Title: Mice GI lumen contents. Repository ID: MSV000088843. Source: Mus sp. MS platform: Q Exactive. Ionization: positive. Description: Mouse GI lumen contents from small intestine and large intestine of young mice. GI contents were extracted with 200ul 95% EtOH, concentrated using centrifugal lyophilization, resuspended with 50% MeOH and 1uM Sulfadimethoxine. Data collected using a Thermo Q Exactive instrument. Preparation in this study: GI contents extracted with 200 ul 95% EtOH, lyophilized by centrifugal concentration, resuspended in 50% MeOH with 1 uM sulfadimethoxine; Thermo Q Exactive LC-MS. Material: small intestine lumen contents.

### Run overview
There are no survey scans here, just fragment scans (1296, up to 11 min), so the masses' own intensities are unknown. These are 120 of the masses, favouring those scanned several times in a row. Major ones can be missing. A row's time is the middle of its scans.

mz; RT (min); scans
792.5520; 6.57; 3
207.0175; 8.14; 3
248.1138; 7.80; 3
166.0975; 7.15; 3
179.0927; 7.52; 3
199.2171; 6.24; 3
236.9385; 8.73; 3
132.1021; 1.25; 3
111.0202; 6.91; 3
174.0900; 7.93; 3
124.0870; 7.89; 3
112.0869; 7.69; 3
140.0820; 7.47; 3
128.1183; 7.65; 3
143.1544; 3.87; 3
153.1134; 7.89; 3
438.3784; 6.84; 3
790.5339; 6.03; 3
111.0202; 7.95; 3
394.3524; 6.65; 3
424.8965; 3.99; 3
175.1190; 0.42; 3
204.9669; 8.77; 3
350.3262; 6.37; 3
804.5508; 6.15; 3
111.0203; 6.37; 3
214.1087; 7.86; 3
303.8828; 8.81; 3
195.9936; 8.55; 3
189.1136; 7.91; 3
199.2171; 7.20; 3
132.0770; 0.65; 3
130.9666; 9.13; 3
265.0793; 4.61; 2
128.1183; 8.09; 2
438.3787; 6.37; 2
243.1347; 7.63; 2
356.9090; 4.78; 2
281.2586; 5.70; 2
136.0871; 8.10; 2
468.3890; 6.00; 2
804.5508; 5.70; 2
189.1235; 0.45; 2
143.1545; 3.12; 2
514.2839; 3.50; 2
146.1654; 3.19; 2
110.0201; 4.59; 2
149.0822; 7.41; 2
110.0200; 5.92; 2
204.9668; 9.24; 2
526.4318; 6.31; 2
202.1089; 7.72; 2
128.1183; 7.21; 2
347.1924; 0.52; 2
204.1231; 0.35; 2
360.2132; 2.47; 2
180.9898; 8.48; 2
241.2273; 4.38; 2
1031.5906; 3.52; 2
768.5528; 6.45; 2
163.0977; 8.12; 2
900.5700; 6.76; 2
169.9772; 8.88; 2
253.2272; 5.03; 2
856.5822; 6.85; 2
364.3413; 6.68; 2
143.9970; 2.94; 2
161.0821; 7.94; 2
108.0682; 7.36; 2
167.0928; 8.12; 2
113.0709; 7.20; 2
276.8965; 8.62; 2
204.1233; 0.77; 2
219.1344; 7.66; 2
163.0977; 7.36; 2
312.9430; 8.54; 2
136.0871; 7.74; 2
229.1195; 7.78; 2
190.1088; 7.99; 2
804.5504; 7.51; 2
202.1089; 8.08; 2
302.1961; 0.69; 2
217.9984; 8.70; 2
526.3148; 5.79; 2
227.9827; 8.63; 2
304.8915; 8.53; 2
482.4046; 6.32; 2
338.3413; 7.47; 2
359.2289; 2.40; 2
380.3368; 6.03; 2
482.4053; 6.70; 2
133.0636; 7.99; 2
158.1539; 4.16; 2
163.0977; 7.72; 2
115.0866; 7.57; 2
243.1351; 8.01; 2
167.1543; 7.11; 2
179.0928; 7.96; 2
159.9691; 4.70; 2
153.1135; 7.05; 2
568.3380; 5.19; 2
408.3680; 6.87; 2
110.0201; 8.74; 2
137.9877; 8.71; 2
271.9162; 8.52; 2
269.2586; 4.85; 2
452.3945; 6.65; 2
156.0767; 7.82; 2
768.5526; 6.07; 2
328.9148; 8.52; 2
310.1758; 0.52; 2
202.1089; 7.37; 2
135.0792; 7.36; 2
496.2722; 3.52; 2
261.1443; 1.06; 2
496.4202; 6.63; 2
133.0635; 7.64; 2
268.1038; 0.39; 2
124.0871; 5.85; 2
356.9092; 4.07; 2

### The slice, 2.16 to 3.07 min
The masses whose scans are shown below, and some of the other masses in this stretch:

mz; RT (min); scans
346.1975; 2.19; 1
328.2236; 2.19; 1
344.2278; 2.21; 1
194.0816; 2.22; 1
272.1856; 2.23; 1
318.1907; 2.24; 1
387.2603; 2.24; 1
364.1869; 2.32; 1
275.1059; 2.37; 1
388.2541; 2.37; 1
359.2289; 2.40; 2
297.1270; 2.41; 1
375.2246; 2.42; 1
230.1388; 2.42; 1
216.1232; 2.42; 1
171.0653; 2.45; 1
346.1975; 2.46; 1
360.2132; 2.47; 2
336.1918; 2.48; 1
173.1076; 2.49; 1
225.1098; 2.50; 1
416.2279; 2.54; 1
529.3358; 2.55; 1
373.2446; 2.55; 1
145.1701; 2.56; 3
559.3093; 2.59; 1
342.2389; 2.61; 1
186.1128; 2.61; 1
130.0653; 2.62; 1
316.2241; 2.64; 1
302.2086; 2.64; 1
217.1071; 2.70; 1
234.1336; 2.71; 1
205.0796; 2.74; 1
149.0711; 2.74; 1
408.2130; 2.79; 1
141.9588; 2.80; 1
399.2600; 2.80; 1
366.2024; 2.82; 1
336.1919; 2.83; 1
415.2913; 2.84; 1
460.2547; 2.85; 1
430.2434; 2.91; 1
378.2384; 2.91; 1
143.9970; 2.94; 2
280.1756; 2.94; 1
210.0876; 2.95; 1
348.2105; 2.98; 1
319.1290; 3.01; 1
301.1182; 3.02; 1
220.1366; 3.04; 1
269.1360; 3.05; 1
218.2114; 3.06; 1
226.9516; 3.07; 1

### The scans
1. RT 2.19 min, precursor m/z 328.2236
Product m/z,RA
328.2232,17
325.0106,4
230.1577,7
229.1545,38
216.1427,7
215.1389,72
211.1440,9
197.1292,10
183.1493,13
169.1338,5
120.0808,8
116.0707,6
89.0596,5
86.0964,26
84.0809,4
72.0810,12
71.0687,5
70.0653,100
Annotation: Ion C16H30N3O4+, likely [M+H]+ of C16H29N3O4; structure open. (p = 0.99).
Candidates for C16H29N3O4 [M+H]+, with the chance of each:
  Ile-Pro-Val, CCC(C)C(N)C(=O)N1CCCC1C(=O)NC(C(=O)O)C(C)C 0.28
  Leu-Pro-Val, CC(C)CC(N)C(=O)N1CCCC1C(=O)NC(C(=O)O)C(C)C 0.10
  CCC(C)C(NC(=O)C1CCCN1C(=O)C(N)C(C)C)C(=O)O 0.03
  other 0.59

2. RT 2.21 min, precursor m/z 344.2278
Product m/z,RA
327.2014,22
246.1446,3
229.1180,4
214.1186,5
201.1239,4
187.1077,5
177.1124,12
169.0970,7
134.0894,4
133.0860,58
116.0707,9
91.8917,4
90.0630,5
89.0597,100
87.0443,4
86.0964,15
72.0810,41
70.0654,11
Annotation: Ion formula C14H34NO8+; adduct and structure open. (p = 1.00)

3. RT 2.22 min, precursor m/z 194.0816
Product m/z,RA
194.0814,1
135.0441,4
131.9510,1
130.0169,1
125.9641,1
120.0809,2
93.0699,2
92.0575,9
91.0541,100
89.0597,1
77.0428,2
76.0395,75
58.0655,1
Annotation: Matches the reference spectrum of Phenylacetylglycine. Formula C10H11NO3, ion [M+H]+, structure OC(=O)CN=C(O)Cc1ccccc1. Compound class: Organic acids and derivatives / Carboxylic acids and derivatives.

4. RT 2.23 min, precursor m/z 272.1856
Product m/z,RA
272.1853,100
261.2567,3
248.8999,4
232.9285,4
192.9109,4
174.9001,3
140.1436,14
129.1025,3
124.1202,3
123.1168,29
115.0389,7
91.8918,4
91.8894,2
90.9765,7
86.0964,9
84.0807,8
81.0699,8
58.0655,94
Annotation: Ion C14H26NO4+, likely [M+H]+ of C14H25NO4; structure open. (p = 0.94).
Candidates for C14H25NO4 [M+H]+, with the chance of each:
  COC(=O)CCC(=O)OC1CC(C)(C)NC(C)(C)C1 0.25
  CC1(C)CC(OC(=O)CCCC(=O)O)CC(C)(C)N1 0.23
  CC(CC(=O)OC1CC(C)(C)NC(C)(C)C1)C(=O)O 0.04
  other 0.48

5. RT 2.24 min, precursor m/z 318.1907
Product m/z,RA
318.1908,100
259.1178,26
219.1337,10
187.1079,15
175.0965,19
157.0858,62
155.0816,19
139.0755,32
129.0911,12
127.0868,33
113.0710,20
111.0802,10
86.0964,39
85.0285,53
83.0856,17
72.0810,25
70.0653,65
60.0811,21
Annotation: CAR 8:1;O2, C15H27NO6, [M+H]+; acylcarnitine by its class-specific fragments.

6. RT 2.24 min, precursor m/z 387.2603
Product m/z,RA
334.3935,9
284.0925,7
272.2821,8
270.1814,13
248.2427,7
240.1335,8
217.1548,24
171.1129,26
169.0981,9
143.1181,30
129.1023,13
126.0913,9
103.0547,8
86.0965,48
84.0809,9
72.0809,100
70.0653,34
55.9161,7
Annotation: Ion C18H35N4O5+, likely [M+H]+ of C18H34N4O5; structure open. (p = 0.95) Class: Polypeptides.

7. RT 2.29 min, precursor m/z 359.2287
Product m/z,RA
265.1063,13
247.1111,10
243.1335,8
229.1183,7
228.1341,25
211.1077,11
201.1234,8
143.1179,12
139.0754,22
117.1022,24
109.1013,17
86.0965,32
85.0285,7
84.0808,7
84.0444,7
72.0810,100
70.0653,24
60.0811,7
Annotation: Ion C16H31N4O5+, likely [M+H]+ of C16H30N4O5; structure open. (p = 0.95)

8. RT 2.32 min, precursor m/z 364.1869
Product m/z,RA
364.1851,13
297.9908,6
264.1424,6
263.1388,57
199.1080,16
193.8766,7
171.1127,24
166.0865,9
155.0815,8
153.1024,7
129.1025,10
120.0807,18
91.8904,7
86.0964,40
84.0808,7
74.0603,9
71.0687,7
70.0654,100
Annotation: Likely Thr-Pro-Phe, CC(O)C(N)C(=O)N1CCCC1C(=O)NC(Cc1ccccc1)C(=O)O or a close isomer (C18H25N3O5, [M+H]+). (p = 0.71)

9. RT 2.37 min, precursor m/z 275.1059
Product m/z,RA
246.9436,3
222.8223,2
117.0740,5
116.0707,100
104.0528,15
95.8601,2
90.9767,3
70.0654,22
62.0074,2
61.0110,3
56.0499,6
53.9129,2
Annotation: Ion C11H19N2O4S+, likely [M+H]+ of C11H18N2O4S; structure open. (p = 0.99).
Candidates for C11H18N2O4S [M+H]+, with the chance of each:
  CSCCC(NC=O)C(=O)N1CCCC1C(=O)O (in silico) 0.23
  other 0.77

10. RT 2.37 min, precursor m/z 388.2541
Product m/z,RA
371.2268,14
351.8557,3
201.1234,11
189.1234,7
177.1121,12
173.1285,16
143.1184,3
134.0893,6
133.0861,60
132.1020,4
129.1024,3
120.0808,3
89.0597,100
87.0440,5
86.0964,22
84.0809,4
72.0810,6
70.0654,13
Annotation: Ion formula C16H38NO9+; adduct and structure open. (p = 0.99)

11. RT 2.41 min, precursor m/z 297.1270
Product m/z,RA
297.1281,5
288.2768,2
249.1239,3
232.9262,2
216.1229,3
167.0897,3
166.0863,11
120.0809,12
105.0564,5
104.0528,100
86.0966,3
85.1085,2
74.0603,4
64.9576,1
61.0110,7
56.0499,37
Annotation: H-Met-Phe-OH, C14H20N2O3S, [M+H]+, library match (level 2). SMILES CSCCC(N)C(=O)NC(Cc1ccccc1)C(=O)O

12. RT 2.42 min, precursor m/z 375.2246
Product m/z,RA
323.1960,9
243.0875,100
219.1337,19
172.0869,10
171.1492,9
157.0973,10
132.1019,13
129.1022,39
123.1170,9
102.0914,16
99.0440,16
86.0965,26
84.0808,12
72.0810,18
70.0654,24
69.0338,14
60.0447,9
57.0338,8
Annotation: Ion C16H31N4O6+, likely [M+H]+ of C16H30N4O6; structure open. A better scan would help confirm this. (p = 0.73)

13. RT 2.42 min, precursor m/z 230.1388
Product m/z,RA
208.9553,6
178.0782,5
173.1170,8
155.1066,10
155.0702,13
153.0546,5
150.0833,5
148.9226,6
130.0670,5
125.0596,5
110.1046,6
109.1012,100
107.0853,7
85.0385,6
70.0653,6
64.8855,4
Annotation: Ion formula C11H20NO4+; adduct and structure open. (p = 0.99)

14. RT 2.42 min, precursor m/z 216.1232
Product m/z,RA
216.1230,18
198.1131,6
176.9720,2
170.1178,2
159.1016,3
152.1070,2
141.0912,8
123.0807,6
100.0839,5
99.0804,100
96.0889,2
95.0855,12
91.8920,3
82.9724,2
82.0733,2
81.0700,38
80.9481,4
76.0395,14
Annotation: Ion C10H18NO4+, likely [M+H]+ of C10H17NO4; structure open. (p = 0.95). Class: Carboxylic acids and derivatives.
Candidates for C10H17NO4 [M+H]+, with the chance of each:
  CC1CCCC(CC(=O)NCC(=O)O)O1 (in silico) 0.15
  other 0.85

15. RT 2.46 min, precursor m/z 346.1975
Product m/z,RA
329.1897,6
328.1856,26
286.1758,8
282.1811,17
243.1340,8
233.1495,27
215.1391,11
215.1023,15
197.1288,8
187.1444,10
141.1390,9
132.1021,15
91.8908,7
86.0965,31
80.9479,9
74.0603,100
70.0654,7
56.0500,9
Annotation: Ion C15H28N3O6+, likely [M+H]+ of C15H27N3O6; structure open. (p = 0.95) Class: Carboxylic acids and derivatives.

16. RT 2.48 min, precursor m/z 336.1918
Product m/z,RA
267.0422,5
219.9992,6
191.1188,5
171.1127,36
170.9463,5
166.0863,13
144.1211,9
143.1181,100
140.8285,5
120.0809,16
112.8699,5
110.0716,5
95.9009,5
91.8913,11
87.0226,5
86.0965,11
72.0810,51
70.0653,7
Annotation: Tentatively Ala-Val-Phe, CC(N)C(=O)NC(C(=O)NC(Cc1ccccc1)C(=O)O)C(C)C or a related isomer (C17H25N3O4, [M+H]+). (p = 0.53). Class: Polypeptides.
Candidates for C17H25N3O4 [M+H]+, with the chance of each:
  Ala-Val-Phe, CC(N)C(=O)NC(C(=O)NC(Cc1ccccc1)C(=O)O)C(C)C 0.25
  Val-Ala-Phe, CC(NC(=O)C(N)C(C)C)C(=O)NC(Cc1ccccc1)C(=O)O 0.07
  other 0.68

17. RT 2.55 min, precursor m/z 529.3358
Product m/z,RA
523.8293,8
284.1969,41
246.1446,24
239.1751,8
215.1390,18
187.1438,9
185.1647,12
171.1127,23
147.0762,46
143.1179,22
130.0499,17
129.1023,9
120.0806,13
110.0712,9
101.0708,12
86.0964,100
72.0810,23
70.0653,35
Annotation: Ion formula probably C24H45N6O7+. The call may need more than this one scan. (p = 0.57)

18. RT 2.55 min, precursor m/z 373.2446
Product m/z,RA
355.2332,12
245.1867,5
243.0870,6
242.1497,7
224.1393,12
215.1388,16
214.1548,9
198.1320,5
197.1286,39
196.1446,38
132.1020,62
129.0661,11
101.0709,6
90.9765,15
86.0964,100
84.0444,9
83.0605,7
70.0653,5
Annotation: Mass differences fit H2O to 355.2332. Tentatively Gln-Leu-Ile, CCC(C)C(NC(=O)C(CC(C)C)NC(=O)C(N)CCC(N)=O)C(=O)O or a related isomer (C17H32N4O5, [M+H]+). (p = 0.51)

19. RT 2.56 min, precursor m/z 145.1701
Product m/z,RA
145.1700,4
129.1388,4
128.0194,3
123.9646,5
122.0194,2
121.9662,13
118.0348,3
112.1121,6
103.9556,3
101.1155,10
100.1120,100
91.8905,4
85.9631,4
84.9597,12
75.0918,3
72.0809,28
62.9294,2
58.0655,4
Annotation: Mass differences fit C2H7N to 100.1120. Ion C8H21N2+, likely [M+H]+ of C8H20N2; structure open. (p = 0.90).
Candidates for C8H20N2 [M+H]+, with the chance of each:
  N,N'-diethylbutane-1,4-diamine, CCNCCCCNCC 0.27
  other 0.73

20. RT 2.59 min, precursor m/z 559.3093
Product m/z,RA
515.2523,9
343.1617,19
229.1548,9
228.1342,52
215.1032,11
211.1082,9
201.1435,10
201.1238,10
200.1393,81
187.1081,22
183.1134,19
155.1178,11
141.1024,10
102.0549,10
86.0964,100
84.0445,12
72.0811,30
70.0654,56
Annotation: Ion C24H43N6O9+, likely [M+H]+ of C24H42N6O9; structure open. (p = 0.91). Class: Polypeptides. A better scan would help confirm this.
Candidates for C24H42N6O9 [M+H]+, with the chance of each:
  CC(C)CC(NC(=O)C(N)CC(N)=O)C(=O)NC(CC(=O)O)C(=O)NC(C(=O)NC(C(=O)O)C(C)C)C(C)C (in silico) 0.16
  other 0.84

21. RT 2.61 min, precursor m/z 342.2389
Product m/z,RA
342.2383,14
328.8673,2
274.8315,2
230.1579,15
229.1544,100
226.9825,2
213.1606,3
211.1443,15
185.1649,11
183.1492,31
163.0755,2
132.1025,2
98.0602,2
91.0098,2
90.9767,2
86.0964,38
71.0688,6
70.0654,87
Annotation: Putatively diprotin A (C17H31N3O4, [M+H]+): CCC(C)C(N)C(=O)N1CCCC1C(=O)NC(C(=O)O)C(C)CC Regioisomers cannot be ruled out by MS2.

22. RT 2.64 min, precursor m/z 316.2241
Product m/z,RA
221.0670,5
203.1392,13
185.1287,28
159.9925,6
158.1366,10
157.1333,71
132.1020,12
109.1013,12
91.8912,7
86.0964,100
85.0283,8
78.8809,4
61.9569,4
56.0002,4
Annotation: Ion C15H30N3O4+, likely [M+H]+ of C15H29N3O4; structure open. (p = 0.98).
Candidates for C15H29N3O4 [M+H]+, with the chance of each:
  Leu-Ala-Leu, CC(C)CC(N)C(=O)NC(C)C(=O)NC(CC(C)C)C(=O)O 0.13
  other 0.87

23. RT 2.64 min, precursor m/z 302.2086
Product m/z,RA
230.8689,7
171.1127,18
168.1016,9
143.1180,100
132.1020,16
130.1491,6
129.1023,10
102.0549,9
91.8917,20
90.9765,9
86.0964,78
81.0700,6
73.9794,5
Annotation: Ion C14H28N3O4+, likely [M+H]+ of C14H27N3O4; structure open. (p = 0.95).
Candidates for C14H27N3O4 [M+H]+, with the chance of each:
  Gly-Ile-Ile, CCC(C)C(NC(=O)C(NC(=O)CN)C(C)CC)C(=O)O 0.17
  Gly-Leu-Ile, CCC(C)C(NC(=O)C(CC(C)C)NC(=O)CN)C(=O)O 0.05
  Gly-Ile-Leu, CCC(C)C(NC(=O)CN)C(=O)NC(CC(C)C)C(=O)O 0.04
  other 0.74

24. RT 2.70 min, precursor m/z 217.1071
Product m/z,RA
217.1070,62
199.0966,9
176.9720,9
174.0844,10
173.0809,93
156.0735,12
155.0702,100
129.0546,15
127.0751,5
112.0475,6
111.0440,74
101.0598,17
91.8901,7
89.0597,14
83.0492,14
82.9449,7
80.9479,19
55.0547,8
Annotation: Ion formula C10H17O5+; adduct and structure open. (p = 0.99)

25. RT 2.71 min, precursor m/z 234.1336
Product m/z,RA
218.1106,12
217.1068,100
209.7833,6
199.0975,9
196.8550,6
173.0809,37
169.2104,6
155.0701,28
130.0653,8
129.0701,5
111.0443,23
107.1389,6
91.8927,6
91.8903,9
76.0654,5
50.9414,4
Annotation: Mass differences fit NH3 to 217.1068. Likely Lactone G (AA-DEG), O=C1CCCCC(=O)OCCOCCO1 (C10H16O5, [M+NH4]+). (p = 0.82).
Candidates for C10H16O5 [M+NH4]+, with the chance of each:
  Lactone G (AA-DEG), O=C1CCCCC(=O)OCCOCCO1 0.82
  other 0.18

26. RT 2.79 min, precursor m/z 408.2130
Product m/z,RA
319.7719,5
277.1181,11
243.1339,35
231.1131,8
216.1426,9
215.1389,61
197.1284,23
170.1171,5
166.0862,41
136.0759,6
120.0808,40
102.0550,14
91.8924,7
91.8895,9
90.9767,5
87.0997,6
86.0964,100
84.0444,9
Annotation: Tentatively Glu-Ile-Phe, CCC(C)C(NC(=O)C(N)CCC(=O)O)C(=O)NC(Cc1ccccc1)C(=O)O or a related isomer (C20H29N3O6, [M+H]+). (p = 0.53) Class: Polypeptides.

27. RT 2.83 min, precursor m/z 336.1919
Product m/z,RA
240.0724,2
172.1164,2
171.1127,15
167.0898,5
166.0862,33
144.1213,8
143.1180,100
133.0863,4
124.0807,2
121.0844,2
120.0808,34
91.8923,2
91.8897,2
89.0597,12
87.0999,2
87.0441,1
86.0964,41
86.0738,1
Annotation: Ion C17H26N3O4+, likely [M+H]+ of C17H25N3O4; structure open. (p = 0.98).
Candidates for C17H25N3O4 [M+H]+, with the chance of each:
  Gly-Leu-Phe, CC(C)CC(NC(=O)CN)C(=O)NC(Cc1ccccc1)C(=O)O 0.20
  Leu-Gly-Phe, CC(C)CC(N)C(=O)NCC(=O)NC(Cc1ccccc1)C(=O)O 0.05
  Val-Ala-Phe, CC(NC(=O)C(N)C(C)C)C(=O)NC(Cc1ccccc1)C(=O)O 0.04
  other 0.71

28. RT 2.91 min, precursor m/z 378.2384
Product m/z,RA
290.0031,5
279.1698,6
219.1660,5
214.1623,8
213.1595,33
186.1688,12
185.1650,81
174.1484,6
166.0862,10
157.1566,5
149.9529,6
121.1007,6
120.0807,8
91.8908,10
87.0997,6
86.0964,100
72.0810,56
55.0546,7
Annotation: Ion C20H32N3O4+, likely [M+H]+ of C20H31N3O4; structure open. (p = 0.96). Class: Polypeptides.
Candidates for C20H31N3O4 [M+H]+, with the chance of each:
  Ile-Val-Phe, CCC(C)C(N)C(=O)NC(C(=O)NC(Cc1ccccc1)C(=O)O)C(C)C 0.44
  Leu-Val-Phe, CC(C)CC(N)C(=O)NC(C(=O)NC(Cc1ccccc1)C(=O)O)C(C)C 0.04
  Val-Ile-Phe, CCC(C)C(NC(=O)C(N)C(C)C)C(=O)NC(Cc1ccccc1)C(=O)O 0.03
  other 0.49

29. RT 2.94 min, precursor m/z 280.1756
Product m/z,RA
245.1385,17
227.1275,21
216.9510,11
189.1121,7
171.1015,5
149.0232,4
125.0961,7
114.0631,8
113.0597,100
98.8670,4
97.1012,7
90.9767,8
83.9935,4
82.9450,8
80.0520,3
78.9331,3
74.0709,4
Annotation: Ion C12H26NO6+, likely [M+NH4]+ of C12H22O6; structure open. (p = 0.94)

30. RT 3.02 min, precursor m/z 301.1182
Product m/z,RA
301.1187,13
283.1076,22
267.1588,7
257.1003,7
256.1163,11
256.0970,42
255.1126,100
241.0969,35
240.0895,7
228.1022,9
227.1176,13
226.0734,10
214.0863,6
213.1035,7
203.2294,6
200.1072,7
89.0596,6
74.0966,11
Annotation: Ion formula C16H17N2O4+; adduct and structure open. (p = 1.00)

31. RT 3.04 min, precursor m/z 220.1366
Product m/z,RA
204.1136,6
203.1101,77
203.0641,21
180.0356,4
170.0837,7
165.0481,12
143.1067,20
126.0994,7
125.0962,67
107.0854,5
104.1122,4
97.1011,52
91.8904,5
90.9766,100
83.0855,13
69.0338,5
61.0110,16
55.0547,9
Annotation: Mass differences fit NH3 to 203.1101. Ion formula C10H22NO2S+; adduct and structure open. (p = 0.96)

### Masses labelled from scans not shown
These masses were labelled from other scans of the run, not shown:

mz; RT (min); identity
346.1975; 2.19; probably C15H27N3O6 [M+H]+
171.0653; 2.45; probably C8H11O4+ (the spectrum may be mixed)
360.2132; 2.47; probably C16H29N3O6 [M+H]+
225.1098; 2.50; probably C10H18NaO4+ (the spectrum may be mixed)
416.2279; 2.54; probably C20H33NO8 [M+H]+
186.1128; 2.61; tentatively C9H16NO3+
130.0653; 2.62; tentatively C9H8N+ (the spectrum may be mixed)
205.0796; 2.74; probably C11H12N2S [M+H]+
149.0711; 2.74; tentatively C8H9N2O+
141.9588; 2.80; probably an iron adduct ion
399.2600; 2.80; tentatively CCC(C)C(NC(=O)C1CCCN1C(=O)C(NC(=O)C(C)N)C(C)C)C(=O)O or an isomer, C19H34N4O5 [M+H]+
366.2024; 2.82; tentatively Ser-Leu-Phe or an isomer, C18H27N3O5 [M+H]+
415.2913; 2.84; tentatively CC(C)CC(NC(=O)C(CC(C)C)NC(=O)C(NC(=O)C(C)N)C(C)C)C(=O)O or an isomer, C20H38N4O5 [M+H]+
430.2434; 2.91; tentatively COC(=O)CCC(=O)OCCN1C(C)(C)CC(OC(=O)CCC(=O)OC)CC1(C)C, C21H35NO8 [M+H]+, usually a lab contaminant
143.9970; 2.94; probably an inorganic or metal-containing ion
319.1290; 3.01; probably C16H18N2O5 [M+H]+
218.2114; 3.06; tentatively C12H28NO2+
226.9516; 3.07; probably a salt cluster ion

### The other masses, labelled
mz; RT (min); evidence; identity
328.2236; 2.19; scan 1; probably C16H29N3O4 [M+H]+
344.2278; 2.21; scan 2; C14H34NO8+
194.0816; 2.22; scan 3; putatively Phenylacetylglycine, C10H11NO3 [M+H]+
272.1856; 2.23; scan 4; probably C14H25NO4 [M+H]+
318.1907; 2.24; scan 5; CAR 8:1;O2, C15H27NO6 [M+H]+
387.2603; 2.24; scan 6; probably C18H34N4O5 [M+H]+
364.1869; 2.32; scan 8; likely Thr-Pro-Phe or an isomer, C18H25N3O5 [M+H]+
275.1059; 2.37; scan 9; probably C11H18N2O4S [M+H]+
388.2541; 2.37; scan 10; C16H38NO9+
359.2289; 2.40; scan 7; probably C16H30N4O5 [M+H]+
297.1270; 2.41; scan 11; putatively H-Met-Phe-OH, C14H20N2O3S [M+H]+
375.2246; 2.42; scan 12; probably C16H30N4O6 [M+H]+
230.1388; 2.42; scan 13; C11H20NO4+
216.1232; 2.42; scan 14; probably C10H17NO4 [M+H]+
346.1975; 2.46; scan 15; probably C15H27N3O6 [M+H]+
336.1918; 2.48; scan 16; tentatively Ala-Val-Phe or an isomer, C17H25N3O4 [M+H]+
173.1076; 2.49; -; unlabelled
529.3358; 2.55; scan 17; tentatively C24H45N6O7+
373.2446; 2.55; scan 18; tentatively Gln-Leu-Ile or an isomer, C17H32N4O5 [M+H]+
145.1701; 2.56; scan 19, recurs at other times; probably C8H20N2 [M+H]+ (perhaps background, or a peak's tail)
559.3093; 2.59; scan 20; probably C24H42N6O9 [M+H]+
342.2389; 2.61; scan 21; putatively diprotin A or an isomer, C17H31N3O4 [M+H]+
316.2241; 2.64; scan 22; probably C15H29N3O4 [M+H]+
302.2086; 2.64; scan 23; probably C14H27N3O4 [M+H]+
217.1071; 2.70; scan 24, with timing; probably [M+H]+ of the molecule that gives 234.1336 (likely Lactone G (AA-DEG)), usually a lab contaminant
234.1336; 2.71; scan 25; likely Lactone G (AA-DEG), C10H16O5 [M+NH4]+, usually a lab contaminant
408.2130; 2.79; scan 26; tentatively Glu-Ile-Phe or an isomer, C20H29N3O6 [M+H]+
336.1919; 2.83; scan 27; probably C17H25N3O4 [M+H]+
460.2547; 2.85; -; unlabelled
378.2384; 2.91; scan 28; probably C20H31N3O4 [M+H]+
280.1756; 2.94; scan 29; probably C12H22O6 [M+NH4]+
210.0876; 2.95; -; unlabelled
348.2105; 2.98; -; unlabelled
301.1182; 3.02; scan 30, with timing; probably [M+H-H2O]+ of the molecule that gives 319.1290 (C16H18N2O5)
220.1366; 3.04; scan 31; C10H22NO2S+
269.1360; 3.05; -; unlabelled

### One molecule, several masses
- At 2.71 min, 2 masses probably come from one molecule, likely Lactone G (AA-DEG) (C10H16O5), usually a lab contaminant: 234.1336 [M+NH4]+ and 217.1071 [M+H]+.
- At 3.01 min, 2 masses probably come from one molecule, C16H18N2O5: 319.1290 [M+H]+ and 301.1182 [M+H-H2O]+.